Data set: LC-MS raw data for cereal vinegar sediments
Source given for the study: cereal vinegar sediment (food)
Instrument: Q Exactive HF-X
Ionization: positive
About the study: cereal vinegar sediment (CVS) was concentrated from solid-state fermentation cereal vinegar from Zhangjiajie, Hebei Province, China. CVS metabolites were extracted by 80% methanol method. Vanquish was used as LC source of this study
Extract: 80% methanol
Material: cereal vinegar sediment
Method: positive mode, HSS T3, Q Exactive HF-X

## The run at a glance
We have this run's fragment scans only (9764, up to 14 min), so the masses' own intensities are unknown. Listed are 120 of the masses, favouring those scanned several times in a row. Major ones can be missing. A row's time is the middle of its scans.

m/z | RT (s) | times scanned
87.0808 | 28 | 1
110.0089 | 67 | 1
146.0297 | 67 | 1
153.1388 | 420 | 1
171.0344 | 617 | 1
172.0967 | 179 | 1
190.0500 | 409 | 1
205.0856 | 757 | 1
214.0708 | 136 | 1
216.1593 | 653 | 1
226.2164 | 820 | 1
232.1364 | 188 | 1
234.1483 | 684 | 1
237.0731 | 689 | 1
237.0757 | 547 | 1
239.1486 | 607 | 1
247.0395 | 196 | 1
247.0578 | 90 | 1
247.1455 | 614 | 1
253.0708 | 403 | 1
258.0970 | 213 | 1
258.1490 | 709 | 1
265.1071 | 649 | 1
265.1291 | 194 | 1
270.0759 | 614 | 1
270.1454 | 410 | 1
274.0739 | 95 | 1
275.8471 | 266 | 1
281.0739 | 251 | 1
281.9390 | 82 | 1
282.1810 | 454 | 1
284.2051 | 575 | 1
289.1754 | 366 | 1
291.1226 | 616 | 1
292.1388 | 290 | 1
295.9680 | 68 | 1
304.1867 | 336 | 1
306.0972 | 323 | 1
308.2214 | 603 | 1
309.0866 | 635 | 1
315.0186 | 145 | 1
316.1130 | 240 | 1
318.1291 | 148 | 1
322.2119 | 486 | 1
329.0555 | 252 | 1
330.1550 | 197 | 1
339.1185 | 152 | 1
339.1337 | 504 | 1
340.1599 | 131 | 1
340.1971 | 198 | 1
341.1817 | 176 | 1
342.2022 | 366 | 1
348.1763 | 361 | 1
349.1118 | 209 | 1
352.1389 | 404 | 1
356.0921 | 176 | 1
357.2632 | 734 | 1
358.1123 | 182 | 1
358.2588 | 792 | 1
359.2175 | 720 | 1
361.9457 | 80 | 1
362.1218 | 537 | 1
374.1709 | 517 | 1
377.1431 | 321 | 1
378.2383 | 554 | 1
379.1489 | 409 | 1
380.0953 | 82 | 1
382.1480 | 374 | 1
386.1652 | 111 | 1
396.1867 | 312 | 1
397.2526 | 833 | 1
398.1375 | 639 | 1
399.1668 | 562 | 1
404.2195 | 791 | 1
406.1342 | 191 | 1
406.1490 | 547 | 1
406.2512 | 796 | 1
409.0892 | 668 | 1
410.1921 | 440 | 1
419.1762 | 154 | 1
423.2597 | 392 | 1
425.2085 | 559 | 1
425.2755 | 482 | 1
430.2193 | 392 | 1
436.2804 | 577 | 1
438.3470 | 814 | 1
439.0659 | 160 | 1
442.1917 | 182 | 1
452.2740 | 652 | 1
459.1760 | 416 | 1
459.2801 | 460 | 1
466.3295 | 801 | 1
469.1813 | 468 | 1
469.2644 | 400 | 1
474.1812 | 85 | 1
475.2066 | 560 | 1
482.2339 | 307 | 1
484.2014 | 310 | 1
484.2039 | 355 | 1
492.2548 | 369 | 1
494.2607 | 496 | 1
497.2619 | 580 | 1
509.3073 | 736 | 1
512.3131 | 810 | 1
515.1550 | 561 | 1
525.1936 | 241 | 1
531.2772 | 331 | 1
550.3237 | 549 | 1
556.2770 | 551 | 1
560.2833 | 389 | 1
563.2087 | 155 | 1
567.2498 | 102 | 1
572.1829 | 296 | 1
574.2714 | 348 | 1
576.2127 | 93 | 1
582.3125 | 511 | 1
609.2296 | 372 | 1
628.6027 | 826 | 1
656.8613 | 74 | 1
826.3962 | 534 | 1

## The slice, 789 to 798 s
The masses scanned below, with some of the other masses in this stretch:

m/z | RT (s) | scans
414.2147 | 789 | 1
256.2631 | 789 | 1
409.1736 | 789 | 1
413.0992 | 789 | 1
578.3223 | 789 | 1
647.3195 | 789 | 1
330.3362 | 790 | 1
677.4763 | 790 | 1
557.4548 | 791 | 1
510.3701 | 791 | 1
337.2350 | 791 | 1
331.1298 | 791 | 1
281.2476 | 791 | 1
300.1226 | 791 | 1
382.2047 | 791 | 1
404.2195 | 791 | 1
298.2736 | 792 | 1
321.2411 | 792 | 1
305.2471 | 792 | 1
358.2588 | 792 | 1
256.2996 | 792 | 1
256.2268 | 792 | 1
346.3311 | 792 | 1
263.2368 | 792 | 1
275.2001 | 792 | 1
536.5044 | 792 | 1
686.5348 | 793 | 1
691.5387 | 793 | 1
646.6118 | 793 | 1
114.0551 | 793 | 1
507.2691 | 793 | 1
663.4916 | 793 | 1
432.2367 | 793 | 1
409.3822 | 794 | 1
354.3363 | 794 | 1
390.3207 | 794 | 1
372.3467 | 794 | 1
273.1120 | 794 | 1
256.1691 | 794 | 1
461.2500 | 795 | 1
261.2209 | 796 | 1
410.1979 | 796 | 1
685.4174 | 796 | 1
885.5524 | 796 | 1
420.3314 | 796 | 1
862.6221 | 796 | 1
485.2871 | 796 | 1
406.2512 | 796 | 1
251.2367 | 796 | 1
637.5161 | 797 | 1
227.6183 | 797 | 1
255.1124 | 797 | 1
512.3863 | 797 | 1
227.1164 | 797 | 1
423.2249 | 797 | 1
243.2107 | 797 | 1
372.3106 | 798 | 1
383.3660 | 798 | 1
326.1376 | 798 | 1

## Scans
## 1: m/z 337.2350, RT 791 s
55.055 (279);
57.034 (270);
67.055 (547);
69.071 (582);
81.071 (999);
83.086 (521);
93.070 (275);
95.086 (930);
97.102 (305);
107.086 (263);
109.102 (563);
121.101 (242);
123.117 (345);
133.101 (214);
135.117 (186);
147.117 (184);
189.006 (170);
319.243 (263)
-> Small ions: 135.117 C10H15+, 133.101 C10H13+, 123.117 C9H15+, 109.102 C8H13+, 107.086 C8H11+, 97.102 C7H13+, 95.086 C7H11+, 93.070 C7H9+, 83.086 C6H11+, 81.071 C6H9+, 69.071 C5H9+, 67.055 C5H7+, 55.055 C4H7+. Candidate ion formulas, none certain: C18H34NaO4+, score 0.10.

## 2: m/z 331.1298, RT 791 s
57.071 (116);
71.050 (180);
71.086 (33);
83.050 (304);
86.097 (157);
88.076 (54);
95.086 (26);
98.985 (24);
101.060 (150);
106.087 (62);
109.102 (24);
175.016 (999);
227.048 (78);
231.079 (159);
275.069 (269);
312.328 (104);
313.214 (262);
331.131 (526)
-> Tentative composition C12H24N2NaO5S+. The call may need more than this one scan. Confidence 0.61.
Peak assignments: m/z 331.131 precursor; m/z 275.069 C8H16N2NaO5S+ loss of C4H8; m/z 231.079 C7H16N2NaO3S+; m/z 227.048 C7H12N2NaO3S+; m/z 106.087 C4H12NO2+; m/z 101.060 C5H9O2+; m/z 88.076 C4H10NO+; m/z 86.097 C5H12N+; m/z 83.050 C5H7O+; m/z 71.050 C4H7O+; m/z 57.071 C4H9+

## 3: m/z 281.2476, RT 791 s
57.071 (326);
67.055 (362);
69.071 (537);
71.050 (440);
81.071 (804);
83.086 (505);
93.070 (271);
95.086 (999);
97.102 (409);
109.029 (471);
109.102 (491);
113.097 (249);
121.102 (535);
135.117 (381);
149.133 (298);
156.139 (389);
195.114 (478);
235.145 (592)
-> Small ions: 149.133 C11H17+, 135.117 C10H15+, 121.102 C9H13+, 113.097 C7H13O+, 109.102 C8H13+, 97.102 C7H13+, 95.086 C7H11+, 93.070 C7H9+, 83.086 C6H11+, 81.071 C6H9+, 71.050 C4H7O+, 69.071 C5H9+, 67.055 C5H7+.

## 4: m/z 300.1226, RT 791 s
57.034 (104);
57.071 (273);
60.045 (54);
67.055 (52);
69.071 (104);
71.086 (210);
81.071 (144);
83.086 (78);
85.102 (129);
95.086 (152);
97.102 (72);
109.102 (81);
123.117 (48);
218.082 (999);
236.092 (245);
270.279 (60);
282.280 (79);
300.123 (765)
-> Tentative composition C17H18NO4+. The call may need more than this one scan. Confidence 0.62.
Peak assignments: m/z 300.123 precursor; m/z 236.092 C12H14NO4+ loss of C5H4; m/z 218.082 C12H12NO3+ loss of C5H6O; m/z 109.102 C8H13+; m/z 97.102 C7H13+; m/z 95.086 C7H11+; m/z 83.086 C6H11+; m/z 81.071 C6H9+; m/z 71.086 C5H11+; m/z 69.071 C5H9+; m/z 67.055 C5H7+; m/z 60.045 C2H6NO+; m/z 57.071 C4H9+; m/z 57.034 C3H5O+

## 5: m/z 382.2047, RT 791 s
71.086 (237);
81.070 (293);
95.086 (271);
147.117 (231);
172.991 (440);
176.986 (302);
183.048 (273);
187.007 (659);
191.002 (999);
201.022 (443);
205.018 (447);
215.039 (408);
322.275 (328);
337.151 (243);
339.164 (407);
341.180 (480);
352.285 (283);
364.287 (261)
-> Small ions: 147.117 C11H15+, 95.086 C7H11+, 81.070 C6H9+, 71.086 C5H11+.

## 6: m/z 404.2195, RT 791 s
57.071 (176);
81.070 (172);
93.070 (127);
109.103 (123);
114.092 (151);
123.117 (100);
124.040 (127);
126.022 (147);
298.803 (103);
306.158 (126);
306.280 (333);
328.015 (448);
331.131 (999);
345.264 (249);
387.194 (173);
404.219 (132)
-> Neutral losses: NH3 to 387.194. Small ions: 124.040 C6H6NO2+, 123.117 C9H15+, 114.092 C6H12NO+, 93.070 C7H9+, 81.070 C6H9+, 57.071 C4H9+.

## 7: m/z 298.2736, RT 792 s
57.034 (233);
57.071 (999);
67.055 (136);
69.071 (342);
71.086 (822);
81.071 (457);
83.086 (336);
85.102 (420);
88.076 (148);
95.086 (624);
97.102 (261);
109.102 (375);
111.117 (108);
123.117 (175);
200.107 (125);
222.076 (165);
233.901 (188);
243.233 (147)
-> Composition C18H36NO2+; not identified further. Confidence 1.00.
Peak assignments: m/z 243.233 C15H31O2+ loss of C3H5N; m/z 123.117 C9H15+; m/z 111.117 C8H15+; m/z 109.102 C8H13+; m/z 97.102 C7H13+; m/z 95.086 C7H11+; m/z 88.076 C4H10NO+; m/z 85.102 C6H13+; m/z 83.086 C6H11+; m/z 81.071 C6H9+; m/z 71.086 C5H11+; m/z 69.071 C5H9+; m/z 67.055 C5H7+; m/z 57.071 C4H9+; m/z 57.034 C3H5O+

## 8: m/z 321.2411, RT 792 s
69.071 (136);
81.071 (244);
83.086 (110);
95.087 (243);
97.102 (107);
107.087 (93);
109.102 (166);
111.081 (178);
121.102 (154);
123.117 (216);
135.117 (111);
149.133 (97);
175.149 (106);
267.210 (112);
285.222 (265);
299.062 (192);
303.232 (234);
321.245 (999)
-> Composition C20H33O3+; not identified further. Confidence 1.00.
Peak assignments: m/z 321.245 precursor; m/z 303.232 C20H31O2+ loss of H2O; m/z 285.222 C20H29O+ loss of 2 H2O; m/z 175.149 C13H19+; m/z 149.133 C11H17+; m/z 135.117 C10H15+; m/z 123.117 C9H15+; m/z 121.102 C9H13+; m/z 111.081 C7H11O+; m/z 109.102 C8H13+; m/z 107.087 C8H11+; m/z 97.102 C7H13+; m/z 95.087 C7H11+; m/z 83.086 C6H11+; m/z 81.071 C6H9+; m/z 69.071 C5H9+

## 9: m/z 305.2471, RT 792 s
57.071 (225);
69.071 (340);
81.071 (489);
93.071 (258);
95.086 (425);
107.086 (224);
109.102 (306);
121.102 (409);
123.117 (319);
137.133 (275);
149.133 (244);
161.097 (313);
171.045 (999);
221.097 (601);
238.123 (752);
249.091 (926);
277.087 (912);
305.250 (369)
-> Composition C20H33O2+; not identified further. Confidence 1.00.
Peak assignments: m/z 305.250 precursor; m/z 161.097 C11H13O+; m/z 149.133 C11H17+; m/z 137.133 C10H17+; m/z 123.117 C9H15+; m/z 121.102 C9H13+; m/z 109.102 C8H13+; m/z 107.086 C8H11+; m/z 95.086 C7H11+; m/z 93.071 C7H9+; m/z 81.071 C6H9+; m/z 69.071 C5H9+; m/z 57.071 C4H9+

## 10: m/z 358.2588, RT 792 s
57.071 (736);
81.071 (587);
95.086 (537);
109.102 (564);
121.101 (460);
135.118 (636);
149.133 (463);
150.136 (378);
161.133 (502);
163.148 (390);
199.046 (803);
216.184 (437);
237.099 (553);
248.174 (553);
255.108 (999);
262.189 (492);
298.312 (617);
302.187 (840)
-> Tentative composition C19H36NO5+. Confidence 0.56.
Peak assignments: m/z 163.148 C12H19+; m/z 161.133 C12H17+; m/z 149.133 C11H17+; m/z 135.118 C10H15+; m/z 121.101 C9H13+; m/z 109.102 C8H13+; m/z 95.086 C7H11+; m/z 81.071 C6H9+; m/z 57.071 C4H9+

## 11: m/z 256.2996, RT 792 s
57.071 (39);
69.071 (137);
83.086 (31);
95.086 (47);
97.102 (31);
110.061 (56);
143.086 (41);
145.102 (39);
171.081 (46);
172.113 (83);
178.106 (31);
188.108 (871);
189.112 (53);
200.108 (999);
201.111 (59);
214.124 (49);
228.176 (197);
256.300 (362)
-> No confident match or formula.

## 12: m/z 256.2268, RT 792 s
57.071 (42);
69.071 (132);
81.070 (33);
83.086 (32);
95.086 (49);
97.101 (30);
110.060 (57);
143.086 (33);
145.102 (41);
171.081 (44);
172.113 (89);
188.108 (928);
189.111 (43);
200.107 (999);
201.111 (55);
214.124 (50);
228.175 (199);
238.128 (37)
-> Small ions: 69.071 C5H9+.

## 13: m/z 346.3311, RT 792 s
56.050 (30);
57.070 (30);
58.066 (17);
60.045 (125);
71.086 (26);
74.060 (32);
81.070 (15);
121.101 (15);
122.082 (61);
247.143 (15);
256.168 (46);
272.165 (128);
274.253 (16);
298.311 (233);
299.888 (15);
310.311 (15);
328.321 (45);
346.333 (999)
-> Composition C20H44NO3+; not identified further. Confidence 0.98.
Peak assignments: m/z 346.333 precursor; m/z 298.311 C19H40NO+ loss of CH4O2; m/z 122.082 C4H12NO3+; m/z 121.101 C9H13+; m/z 81.070 C6H9+; m/z 74.060 C3H8NO+; m/z 71.086 C5H11+; m/z 60.045 C2H6NO+; m/z 58.066 C3H8N+; m/z 57.070 C4H9+; m/z 56.050 C3H6N+

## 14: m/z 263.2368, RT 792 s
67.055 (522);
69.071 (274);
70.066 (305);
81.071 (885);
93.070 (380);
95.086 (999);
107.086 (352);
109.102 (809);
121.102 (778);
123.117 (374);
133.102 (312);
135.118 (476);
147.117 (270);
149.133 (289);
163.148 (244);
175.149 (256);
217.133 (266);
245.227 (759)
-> Neutral losses: H2O to 245.227. Small ions: 149.133 C11H17+, 147.117 C11H15+, 135.118 C10H15+, 133.102 C10H13+, 123.117 C9H15+, 121.102 C9H13+, 109.102 C8H13+, 107.086 C8H11+, 95.086 C7H11+, 93.070 C7H9+, 81.071 C6H9+, 69.071 C5H9+, 67.055 C5H7+.

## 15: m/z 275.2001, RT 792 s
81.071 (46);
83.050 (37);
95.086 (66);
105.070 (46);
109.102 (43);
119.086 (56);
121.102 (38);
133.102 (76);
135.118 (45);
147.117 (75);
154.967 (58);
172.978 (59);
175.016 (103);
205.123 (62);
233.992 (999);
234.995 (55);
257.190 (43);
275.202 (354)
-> Composition C18H27O2+; not identified further. Much of the strong signal is not assigned to this ion.

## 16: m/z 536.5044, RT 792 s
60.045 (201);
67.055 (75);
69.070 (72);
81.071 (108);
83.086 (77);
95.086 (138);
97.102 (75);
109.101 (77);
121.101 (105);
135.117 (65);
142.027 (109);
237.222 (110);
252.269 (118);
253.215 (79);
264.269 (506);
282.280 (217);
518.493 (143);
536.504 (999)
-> Level 3: Cer 18:1;O2/16:1 | C34H65NO3 | [M+H]+. Double-bond positions are not determined.
Peak assignments: m/z 536.504 precursor; m/z 282.280 C18H36NO+; m/z 264.269 C18H34N+; m/z 252.269 C17H34N+; m/z 237.222 C16H29O+; m/z 135.117 C10H15+; m/z 121.101 C9H13+; m/z 109.101 C8H13+; m/z 97.102 C7H13+; m/z 95.086 C7H11+; m/z 83.086 C6H11+; m/z 81.071 C6H9+; m/z 69.070 C5H9+; m/z 67.055 C5H7+; m/z 60.045 C2H6NO+

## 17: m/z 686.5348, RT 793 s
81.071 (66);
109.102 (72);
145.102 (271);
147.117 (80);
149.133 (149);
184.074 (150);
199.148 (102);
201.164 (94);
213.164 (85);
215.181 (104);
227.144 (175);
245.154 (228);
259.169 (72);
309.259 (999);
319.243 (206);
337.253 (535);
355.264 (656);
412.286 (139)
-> Ion C42H72NO6+, likely [M+H]+ of C42H71NO6; structure open. Confidence 0.94. Class: Steroids and steroid derivatives.
Candidates for C42H71NO6 [M+H]+, with the chance of each: CCCCCCCCCCCCCCCC(=O)OC1CCC2(C)C(CCC3C2CC(=O)C2(C)C(C(C)CCC(=O)NCC(=O)O)CCC32)C1 (in silico), p=0.18; none of these, p=0.82
Peak assignments: m/z 412.286 C26H38NO3+; m/z 355.264 C24H35O2+; m/z 337.253 C24H33O+; m/z 319.243 C24H31+; m/z 309.259 C23H33+; m/z 245.154 C16H21O2+; m/z 227.144 C16H19O+; m/z 215.181 C16H23+; m/z 213.164 C16H21+; m/z 201.164 C15H21+; m/z 199.148 C15H19+; m/z 149.133 C11H17+; m/z 147.117 C11H15+; m/z 145.102 C11H13+; m/z 109.102 C8H13+; m/z 81.071 C6H9+

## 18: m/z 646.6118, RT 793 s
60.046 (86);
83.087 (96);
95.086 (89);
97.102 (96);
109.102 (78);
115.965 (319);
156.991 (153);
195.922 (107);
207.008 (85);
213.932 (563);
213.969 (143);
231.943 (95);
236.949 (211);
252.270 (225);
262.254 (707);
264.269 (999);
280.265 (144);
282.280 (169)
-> Level 3: Cer 42:3;O2 | C42H79NO3 | [M+H]+. Sum composition; the individual chains are not resolved.
Peak assignments: m/z 282.280 C18H36NO+; m/z 280.265 C18H34NO+; m/z 264.269 C18H34N+; m/z 262.254 C18H32N+; m/z 252.270 C17H34N+; m/z 109.102 C8H13+; m/z 97.102 C7H13+; m/z 95.086 C7H11+; m/z 83.087 C6H11+; m/z 60.046 C2H6NO+

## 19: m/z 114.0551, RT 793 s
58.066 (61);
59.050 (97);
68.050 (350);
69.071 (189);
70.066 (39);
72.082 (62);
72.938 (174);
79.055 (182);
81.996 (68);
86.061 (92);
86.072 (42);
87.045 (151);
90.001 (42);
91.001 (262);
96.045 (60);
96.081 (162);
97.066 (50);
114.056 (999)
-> Ion C5H8NO2+, likely [M+H]+ of C5H7NO2; structure open.

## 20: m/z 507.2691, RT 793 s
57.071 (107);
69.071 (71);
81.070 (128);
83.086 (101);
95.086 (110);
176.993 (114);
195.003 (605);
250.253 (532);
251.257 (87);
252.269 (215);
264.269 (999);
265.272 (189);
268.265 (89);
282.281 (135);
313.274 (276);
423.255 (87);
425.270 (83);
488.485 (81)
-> Small ions: 95.086 C7H11+, 83.086 C6H11+, 81.070 C6H9+, 69.071 C5H9+.

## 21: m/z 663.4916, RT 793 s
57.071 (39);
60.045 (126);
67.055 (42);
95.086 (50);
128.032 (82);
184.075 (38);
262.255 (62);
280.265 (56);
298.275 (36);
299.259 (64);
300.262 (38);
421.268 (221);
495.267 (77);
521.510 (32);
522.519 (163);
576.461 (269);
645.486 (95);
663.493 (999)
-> [M+Na]+ of C36H68N2O7; a weak lead is CCCCCCCCCCCC(=O)OC(CCCCCCCCCC)CCCCCCCC(=O)NCC(=O)NC(CO)C(=O)O or something close to it. Confidence 0.51. Class: Carboxylic acids and derivatives. Another ion of the same compound would help confirm this.
Peak assignments: m/z 663.493 precursor; m/z 645.486 C36H66N2NaO6+ loss of H2O; m/z 576.461 C33H63NNaO5+ loss of C3H5NO2; m/z 421.268 C21H38N2NaO5+; m/z 299.259 C18H35O3+; m/z 298.275 C18H36NO2+; m/z 280.265 C18H34NO+; m/z 262.255 C18H32N+; m/z 128.032 C3H7NNaO3+; m/z 95.086 C7H11+; m/z 67.055 C5H7+; m/z 60.045 C2H6NO+; m/z 57.071 C4H9+

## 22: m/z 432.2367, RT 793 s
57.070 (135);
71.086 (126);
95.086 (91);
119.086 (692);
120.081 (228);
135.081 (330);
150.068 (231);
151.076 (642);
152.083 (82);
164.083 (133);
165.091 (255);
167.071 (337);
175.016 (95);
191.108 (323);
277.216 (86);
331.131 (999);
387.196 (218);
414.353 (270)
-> Tentative composition C24H34NO6+. This scan alone may not settle the call. Confidence 0.71.
Peak assignments: m/z 191.108 C12H15O2+; m/z 167.071 C9H11O3+; m/z 165.091 C10H13O2+; m/z 164.083 C10H12O2+•; m/z 151.076 C9H11O2+; m/z 150.068 C9H10O2+•; m/z 135.081 C9H11O+; m/z 119.086 C9H11+; m/z 95.086 C7H11+; m/z 71.086 C5H11+; m/z 57.070 C4H9+

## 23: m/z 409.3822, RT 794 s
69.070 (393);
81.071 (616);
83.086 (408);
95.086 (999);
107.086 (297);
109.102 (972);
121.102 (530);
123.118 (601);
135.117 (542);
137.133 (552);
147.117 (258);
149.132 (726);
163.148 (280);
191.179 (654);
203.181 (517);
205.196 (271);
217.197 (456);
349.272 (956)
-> Small ions: 163.148 C12H19+, 147.117 C11H15+, 137.133 C10H17+, 135.117 C10H15+, 123.118 C9H15+, 121.102 C9H13+, 109.102 C8H13+, 107.086 C8H11+, 95.086 C7H11+, 83.086 C6H11+, 81.071 C6H9+, 69.070 C5H9+.

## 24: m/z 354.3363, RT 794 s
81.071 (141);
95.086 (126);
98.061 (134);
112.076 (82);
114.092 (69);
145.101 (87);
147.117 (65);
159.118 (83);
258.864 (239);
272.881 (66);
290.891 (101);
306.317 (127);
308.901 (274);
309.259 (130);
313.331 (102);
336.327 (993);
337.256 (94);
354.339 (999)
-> Ion C22H44NO2+, likely [M+H]+ of C22H43NO2; structure open. Confidence 0.83.
Peak assignments: m/z 354.339 precursor; m/z 336.327 C22H42NO+ loss of H2O; m/z 306.317 C21H40N+ loss of CH4O2; m/z 159.118 C12H15+; m/z 147.117 C11H15+; m/z 145.101 C11H13+; m/z 114.092 C6H12NO+; m/z 112.076 C6H10NO+; m/z 98.061 C5H8NO+; m/z 95.086 C7H11+; m/z 81.071 C6H9+

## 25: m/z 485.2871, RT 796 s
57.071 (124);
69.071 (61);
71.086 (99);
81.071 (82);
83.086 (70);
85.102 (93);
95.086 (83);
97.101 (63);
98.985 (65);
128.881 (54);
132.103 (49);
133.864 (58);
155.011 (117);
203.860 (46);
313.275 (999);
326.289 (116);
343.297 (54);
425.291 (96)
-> A weak lead: LPG 16:0, C22H45O9P, [M+H]+. Confidence 0.67.
Peak assignments: m/z 313.275 C19H37O3+; m/z 155.011 C3H8O5P+; m/z 98.985 H4O4P+; m/z 97.101 C7H13+; m/z 95.086 C7H11+; m/z 85.102 C6H13+; m/z 83.086 C6H11+; m/z 81.071 C6H9+; m/z 71.086 C5H11+; m/z 69.071 C5H9+; m/z 57.071 C4H9+

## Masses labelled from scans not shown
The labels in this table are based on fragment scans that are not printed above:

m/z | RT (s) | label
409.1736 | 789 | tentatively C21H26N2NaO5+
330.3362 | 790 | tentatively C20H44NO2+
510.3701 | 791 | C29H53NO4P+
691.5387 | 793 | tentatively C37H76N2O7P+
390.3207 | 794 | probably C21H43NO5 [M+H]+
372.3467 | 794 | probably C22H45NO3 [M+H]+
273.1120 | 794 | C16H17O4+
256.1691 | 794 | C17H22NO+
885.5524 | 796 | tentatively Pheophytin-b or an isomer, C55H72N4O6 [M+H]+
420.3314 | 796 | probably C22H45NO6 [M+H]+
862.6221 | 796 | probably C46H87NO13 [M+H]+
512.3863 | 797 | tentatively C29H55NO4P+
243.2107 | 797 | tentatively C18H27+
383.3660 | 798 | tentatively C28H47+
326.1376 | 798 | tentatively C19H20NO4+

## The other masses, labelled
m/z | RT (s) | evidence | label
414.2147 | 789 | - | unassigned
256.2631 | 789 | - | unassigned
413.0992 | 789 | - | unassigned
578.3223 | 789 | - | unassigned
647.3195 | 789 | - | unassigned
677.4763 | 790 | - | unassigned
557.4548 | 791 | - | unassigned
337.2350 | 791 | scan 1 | unassigned
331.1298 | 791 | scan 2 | tentatively C12H24N2NaO5S+
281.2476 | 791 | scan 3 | unassigned
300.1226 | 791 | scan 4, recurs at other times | tentatively C17H18NO4+ (perhaps background, or a peak's tail)
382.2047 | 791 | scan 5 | unassigned
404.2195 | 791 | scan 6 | unassigned
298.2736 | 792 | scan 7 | C18H36NO2+
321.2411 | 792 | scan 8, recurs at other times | C20H33O3+ (perhaps background, or a peak's tail)
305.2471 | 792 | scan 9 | C20H33O2+
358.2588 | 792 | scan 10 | tentatively C19H36NO5+
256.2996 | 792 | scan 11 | unassigned
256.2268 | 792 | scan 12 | unassigned
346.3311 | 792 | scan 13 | C20H44NO3+
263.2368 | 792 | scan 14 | unassigned
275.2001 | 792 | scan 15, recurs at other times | probably C18H27O2+ (the spectrum may be mixed) (perhaps background, or a peak's tail)
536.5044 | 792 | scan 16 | Cer 18:1;O2/16:1, C34H65NO3 [M+H]+
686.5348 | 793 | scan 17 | probably C42H71NO6 [M+H]+
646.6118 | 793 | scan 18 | Cer 42:3;O2, C42H79NO3 [M+H]+
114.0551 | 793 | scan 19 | probably C5H7NO2 [M+H]+
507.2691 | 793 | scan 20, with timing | probably [M+Na]+ of the molecule that gives 485.2871 (tentatively LPG 16:0)
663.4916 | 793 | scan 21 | tentatively CCCCCCCCCCCC(=O)OC(CCCCCCCCCC)CCCCCCCC(=O)NCC(=O)NC(CO)C(=O)O or an isomer, C36H68N2O7 [M+Na]+
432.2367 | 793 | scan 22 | tentatively C24H34NO6+
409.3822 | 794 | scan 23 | unassigned
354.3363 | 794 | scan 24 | probably C22H43NO2 [M+H]+
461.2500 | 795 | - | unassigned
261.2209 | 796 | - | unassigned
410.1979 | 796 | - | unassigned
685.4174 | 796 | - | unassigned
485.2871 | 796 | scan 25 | tentatively LPG 16:0, C22H45O9P [M+H]+
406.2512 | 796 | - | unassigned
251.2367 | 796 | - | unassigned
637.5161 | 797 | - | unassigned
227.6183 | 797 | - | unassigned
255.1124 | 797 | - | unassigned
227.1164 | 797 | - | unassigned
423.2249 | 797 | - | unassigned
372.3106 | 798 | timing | probably [M+H-H2O]+ of the molecule that gives 390.3207 (C21H43NO5)

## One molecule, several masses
- At 794 s, 2 masses probably come from one molecule, C21H43NO5: 390.3207 [M+H]+ and 372.3106 [M+H-H2O]+.
- At 796 s, 2 masses probably come from one molecule, tentatively LPG 16:0 (C22H45O9P): 485.2871 [M+H]+ and 507.2691 [M+Na]+.